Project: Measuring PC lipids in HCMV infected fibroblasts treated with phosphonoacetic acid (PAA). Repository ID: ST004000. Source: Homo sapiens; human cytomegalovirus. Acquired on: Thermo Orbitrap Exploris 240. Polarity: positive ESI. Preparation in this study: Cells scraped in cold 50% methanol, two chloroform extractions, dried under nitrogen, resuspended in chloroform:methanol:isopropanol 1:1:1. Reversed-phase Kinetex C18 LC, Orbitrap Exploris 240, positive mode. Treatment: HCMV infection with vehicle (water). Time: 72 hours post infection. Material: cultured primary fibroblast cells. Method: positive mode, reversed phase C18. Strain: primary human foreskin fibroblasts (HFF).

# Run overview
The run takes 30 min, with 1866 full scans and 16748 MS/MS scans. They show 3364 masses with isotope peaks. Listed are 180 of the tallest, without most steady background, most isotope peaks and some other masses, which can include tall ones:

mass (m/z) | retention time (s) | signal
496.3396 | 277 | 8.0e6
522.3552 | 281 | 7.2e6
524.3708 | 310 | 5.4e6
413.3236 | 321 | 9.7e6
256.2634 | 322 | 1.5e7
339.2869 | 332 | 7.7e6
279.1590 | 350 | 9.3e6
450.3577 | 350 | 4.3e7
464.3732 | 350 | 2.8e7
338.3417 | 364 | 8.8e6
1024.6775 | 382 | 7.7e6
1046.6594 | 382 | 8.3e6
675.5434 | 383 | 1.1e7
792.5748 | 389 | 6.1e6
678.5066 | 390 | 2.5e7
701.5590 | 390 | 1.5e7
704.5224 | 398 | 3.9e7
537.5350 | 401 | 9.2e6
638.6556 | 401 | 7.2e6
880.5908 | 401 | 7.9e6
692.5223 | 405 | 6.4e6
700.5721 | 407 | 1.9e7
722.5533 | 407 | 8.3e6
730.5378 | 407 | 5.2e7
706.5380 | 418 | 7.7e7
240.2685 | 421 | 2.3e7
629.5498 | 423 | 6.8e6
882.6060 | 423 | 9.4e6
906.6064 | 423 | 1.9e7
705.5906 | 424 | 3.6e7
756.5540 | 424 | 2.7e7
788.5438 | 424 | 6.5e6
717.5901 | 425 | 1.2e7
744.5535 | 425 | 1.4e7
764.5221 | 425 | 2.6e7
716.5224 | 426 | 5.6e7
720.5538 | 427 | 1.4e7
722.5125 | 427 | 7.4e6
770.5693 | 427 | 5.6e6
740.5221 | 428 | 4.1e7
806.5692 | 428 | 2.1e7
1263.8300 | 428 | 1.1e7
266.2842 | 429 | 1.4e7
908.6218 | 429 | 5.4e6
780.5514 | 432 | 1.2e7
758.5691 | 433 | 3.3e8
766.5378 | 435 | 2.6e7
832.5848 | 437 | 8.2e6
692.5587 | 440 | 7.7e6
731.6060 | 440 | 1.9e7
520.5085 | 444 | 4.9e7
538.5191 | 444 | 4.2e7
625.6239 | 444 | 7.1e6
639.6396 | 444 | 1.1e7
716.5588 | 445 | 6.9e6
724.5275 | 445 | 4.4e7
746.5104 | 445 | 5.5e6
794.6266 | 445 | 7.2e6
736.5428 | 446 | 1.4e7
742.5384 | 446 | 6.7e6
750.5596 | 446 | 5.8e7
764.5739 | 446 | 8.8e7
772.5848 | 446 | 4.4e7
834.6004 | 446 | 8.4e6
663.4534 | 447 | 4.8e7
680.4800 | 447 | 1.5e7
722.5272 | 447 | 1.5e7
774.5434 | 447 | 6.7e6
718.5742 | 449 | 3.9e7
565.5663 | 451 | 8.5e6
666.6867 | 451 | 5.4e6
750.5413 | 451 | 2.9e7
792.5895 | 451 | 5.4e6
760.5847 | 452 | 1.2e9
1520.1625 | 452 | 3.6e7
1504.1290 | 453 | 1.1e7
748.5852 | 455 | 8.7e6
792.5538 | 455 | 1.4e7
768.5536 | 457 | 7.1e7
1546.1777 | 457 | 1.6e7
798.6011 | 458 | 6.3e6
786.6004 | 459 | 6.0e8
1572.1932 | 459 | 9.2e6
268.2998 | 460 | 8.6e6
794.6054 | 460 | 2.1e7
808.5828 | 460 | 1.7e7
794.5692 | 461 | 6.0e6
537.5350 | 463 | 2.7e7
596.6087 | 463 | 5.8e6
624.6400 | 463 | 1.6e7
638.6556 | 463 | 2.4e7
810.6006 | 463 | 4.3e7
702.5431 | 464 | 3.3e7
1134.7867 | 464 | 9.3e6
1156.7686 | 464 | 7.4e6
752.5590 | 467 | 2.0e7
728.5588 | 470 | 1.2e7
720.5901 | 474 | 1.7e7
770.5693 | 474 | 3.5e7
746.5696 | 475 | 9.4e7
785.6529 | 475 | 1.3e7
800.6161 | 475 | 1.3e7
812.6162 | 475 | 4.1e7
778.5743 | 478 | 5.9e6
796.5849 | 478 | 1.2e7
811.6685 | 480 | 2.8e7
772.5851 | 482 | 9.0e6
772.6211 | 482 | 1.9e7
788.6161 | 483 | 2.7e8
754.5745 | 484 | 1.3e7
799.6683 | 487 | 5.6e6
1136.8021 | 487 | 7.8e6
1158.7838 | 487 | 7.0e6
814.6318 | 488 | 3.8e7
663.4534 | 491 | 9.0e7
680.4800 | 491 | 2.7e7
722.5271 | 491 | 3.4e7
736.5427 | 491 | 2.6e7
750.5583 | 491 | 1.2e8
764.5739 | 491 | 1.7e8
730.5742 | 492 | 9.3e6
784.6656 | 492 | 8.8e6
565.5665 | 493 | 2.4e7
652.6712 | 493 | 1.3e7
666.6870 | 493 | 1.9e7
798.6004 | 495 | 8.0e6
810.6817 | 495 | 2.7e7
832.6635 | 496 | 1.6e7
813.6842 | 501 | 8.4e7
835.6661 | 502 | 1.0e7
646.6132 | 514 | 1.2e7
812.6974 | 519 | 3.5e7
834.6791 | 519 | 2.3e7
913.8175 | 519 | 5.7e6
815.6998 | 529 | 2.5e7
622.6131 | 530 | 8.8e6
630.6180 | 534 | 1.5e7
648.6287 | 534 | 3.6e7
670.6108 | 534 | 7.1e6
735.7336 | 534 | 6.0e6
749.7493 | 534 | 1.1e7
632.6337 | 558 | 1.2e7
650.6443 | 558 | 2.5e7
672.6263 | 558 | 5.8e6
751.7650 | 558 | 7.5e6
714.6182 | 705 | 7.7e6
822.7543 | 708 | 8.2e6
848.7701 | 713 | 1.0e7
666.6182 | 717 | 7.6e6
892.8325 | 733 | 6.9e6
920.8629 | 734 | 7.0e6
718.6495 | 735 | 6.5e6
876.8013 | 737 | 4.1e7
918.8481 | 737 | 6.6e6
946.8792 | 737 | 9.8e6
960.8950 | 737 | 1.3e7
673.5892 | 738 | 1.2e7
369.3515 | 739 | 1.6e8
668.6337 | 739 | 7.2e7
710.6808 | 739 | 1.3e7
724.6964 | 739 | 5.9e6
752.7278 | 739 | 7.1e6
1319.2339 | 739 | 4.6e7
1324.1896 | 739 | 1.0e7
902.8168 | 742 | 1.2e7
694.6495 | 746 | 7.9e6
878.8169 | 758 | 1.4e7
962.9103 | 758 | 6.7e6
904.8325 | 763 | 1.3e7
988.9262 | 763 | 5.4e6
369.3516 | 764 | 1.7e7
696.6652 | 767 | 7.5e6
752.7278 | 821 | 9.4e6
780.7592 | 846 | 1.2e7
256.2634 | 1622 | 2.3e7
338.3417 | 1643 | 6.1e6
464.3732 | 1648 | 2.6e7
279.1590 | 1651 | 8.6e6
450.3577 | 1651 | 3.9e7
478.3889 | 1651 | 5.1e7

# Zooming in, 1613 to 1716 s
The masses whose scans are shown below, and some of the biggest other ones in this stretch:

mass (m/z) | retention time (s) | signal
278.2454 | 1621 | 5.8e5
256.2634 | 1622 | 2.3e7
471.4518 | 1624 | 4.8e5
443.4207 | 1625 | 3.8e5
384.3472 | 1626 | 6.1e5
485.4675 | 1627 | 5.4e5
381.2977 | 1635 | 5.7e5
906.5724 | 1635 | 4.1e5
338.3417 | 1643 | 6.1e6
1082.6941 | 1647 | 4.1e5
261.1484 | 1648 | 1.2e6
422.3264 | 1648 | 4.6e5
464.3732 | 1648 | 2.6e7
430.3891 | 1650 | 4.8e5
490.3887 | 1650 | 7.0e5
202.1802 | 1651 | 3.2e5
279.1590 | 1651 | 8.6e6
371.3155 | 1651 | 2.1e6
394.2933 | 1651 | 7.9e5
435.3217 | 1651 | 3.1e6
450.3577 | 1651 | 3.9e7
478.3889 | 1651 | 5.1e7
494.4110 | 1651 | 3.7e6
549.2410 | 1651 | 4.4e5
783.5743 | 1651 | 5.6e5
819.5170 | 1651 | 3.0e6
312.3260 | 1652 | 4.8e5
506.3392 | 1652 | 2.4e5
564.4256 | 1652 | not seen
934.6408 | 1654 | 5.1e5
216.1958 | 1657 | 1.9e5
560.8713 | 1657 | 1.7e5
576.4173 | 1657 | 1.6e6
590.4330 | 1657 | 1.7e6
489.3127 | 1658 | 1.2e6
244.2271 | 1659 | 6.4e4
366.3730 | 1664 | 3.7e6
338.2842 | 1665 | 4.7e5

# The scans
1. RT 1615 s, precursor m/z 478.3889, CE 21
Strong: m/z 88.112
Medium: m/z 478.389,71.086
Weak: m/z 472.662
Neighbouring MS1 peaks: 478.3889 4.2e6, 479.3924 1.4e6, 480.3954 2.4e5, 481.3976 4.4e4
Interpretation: Best ion formula, uncertain: C29H52NO4+. Class: Steroids and steroid derivatives.
Assigned peaks: 71.086: C5H11+; 88.112: C5H14N+; 478.389: precursor

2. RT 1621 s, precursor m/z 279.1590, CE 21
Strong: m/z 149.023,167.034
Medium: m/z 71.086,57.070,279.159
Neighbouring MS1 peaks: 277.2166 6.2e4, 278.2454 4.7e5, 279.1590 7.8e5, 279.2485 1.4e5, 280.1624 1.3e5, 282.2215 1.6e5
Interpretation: [M+H]+ of C16H22O4; best candidate, uncertain: MEHP, CCCCC(CC)COC(=O)c1ccccc1C(=O)O. Class: Benzene and substituted derivatives.
Assigned peaks: 57.070: C4H9+; 71.086: C5H11+; 149.023: C8H5O3+; 167.034: C8H7O4+; 279.159: precursor
Ranked candidates for C16H22O4 [M+H]+: MEHP, CCCCC(CC)COC(=O)c1ccccc1C(=O)O, p=67%; Octyl hydrogen phthalate, CCCCCCCCOC(=O)c1ccccc1C(=O)O, p=4%; something else, p=29%

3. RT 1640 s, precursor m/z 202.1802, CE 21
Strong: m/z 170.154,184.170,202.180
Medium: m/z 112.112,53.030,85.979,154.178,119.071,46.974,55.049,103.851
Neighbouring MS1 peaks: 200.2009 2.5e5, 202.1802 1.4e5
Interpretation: The ion is C11H24NO2+. A better scan would help confirm this.
Assigned peaks: 112.112: C7H14N+; 170.154: C10H20NO+; 184.170: C11H22NO+; 202.180: precursor

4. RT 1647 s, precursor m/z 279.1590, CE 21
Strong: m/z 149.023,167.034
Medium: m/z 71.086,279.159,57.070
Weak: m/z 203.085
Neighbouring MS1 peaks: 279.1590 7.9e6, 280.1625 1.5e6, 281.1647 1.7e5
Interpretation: [M+H]+ of C16H22O4; best candidate, uncertain: MEHP, CCCCC(CC)COC(=O)c1ccccc1C(=O)O. Class: Benzene and substituted derivatives.
Assigned peaks: 57.070: C4H9+; 71.086: C5H11+; 149.023: C8H5O3+; 167.034: C8H7O4+; 279.159: precursor
Ranked candidates for C16H22O4 [M+H]+: MEHP, CCCCC(CC)COC(=O)c1ccccc1C(=O)O, p=67%; Octyl hydrogen phthalate, CCCCCCCCOC(=O)c1ccccc1C(=O)O, p=4%; something else, p=29%

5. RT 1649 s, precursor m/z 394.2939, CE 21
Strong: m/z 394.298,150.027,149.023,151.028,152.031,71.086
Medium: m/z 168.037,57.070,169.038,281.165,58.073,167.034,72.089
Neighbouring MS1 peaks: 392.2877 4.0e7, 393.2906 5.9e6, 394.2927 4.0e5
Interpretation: Formula: undetermined. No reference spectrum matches.

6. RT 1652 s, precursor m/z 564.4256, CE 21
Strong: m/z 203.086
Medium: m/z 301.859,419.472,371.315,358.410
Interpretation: Tentative formulas, best first: C33H58NO6+ 0.40. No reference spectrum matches.

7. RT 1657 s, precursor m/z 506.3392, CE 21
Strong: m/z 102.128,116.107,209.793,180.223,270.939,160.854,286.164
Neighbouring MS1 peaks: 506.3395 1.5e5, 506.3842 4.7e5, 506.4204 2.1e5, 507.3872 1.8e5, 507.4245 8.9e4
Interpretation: The ion is C29H49NO4P+. This ion alone may not settle the call.

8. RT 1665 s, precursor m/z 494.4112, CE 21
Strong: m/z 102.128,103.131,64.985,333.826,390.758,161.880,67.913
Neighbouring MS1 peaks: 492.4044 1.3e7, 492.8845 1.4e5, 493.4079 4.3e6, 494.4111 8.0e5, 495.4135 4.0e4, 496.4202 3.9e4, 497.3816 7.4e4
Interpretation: Best ion formula, uncertain: C30H54NO4+. What was isolated is the M+2 isotope of that ion.

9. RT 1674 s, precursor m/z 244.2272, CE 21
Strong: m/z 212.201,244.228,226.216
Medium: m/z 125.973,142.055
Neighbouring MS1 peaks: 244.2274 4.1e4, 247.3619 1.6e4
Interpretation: The ion is C14H30NO2+.
Assigned peaks: 212.201: C13H26NO+; 226.216: C14H28NO+; 244.228: precursor

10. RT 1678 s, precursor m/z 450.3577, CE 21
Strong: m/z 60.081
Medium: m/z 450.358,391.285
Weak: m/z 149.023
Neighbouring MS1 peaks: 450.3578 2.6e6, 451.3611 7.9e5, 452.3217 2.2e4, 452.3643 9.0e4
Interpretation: The ion is C27H48NO4+.
Assigned peaks: 60.081: C3H10N+; 391.285: C24H39O4+; 450.358: precursor

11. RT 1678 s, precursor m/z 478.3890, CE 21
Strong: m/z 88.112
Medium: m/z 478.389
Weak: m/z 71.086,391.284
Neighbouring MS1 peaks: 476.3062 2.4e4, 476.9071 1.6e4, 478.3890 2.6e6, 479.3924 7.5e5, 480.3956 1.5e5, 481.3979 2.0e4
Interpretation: Best ion formula, uncertain: C29H52NO4+.
Assigned peaks: 71.086: C5H11+; 88.112: C5H14N+; 478.389: precursor

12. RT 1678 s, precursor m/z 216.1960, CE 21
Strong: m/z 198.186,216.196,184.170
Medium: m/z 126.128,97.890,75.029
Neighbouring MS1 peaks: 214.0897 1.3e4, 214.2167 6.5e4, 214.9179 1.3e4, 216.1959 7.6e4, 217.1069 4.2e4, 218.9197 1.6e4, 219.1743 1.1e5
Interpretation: Ion C12H26NO2+, likely [M+H]+ of C12H25NO2; structure open.
Assigned peaks: 126.128: C8H16N+; 184.170: C11H22NO+; 198.186: C12H24NO+; 216.196: precursor

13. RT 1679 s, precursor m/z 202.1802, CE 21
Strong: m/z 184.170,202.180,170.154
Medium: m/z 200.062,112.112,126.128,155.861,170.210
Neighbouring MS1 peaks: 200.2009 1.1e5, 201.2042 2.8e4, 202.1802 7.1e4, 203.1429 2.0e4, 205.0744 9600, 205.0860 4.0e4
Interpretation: Ion C11H24NO2+, likely [M+H]+ of C11H23NO2; structure open.
Assigned peaks: 112.112: C7H14N+; 126.128: C8H16N+; 170.154: C10H20NO+; 184.170: C11H22NO+; 202.180: precursor
Ranked candidates for C11H23NO2 [M+H]+: 11-aminoundecanoicacid, NCCCCCCCCCCC(=O)O, p=11%; something else, p=89%

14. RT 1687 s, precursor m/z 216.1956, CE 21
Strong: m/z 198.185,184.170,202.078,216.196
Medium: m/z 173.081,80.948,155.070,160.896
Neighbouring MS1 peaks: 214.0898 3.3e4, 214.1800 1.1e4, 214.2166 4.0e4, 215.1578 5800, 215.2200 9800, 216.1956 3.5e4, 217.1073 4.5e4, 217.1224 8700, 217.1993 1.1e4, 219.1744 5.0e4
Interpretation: The ion is C12H26NO2+.
Assigned peaks: 184.170: C11H22NO+; 198.185: C12H24NO+; 216.196: precursor

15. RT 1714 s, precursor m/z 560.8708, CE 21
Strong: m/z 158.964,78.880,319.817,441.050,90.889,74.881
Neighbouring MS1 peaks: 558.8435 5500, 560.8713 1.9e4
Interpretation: Likely inorganic or metal-containing ion.

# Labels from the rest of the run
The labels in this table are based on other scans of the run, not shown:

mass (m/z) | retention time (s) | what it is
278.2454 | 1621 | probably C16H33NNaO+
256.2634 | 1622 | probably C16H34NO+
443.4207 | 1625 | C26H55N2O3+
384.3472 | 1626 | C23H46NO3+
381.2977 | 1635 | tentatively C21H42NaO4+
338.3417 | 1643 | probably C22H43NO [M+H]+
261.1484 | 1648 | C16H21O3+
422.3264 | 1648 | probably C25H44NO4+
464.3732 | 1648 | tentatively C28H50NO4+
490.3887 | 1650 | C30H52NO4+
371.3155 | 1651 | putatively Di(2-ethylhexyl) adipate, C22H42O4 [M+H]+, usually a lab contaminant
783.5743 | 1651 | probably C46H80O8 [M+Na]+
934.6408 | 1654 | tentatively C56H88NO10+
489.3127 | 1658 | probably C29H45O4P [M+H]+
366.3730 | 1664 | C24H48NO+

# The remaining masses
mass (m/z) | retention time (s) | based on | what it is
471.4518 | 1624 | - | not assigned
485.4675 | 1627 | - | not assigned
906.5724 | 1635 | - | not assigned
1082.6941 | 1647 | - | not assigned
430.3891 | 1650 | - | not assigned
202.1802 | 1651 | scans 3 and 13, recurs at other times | probably C11H23NO2 [M+H]+ (perhaps background, or a peak's tail)
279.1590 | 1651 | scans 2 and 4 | tentatively MEHP, C16H22O4 [M+H]+, usually a lab contaminant
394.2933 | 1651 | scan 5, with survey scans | probably an isotope peak of 391.2842
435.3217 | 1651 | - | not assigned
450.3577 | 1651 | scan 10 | C27H48NO4+
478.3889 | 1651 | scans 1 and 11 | tentatively C29H52NO4+
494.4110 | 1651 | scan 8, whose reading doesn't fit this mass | not assigned
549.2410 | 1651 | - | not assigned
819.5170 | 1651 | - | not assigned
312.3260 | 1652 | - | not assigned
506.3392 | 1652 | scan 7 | probably C29H49NO4P+
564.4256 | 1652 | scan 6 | not assigned
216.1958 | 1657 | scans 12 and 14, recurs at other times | probably C12H25NO2 [M+H]+ (perhaps background, or a peak's tail)
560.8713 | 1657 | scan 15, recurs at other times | probably an inorganic or metal-containing ion (perhaps background, or a peak's tail)
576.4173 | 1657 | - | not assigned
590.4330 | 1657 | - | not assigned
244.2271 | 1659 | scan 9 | C14H30NO2+
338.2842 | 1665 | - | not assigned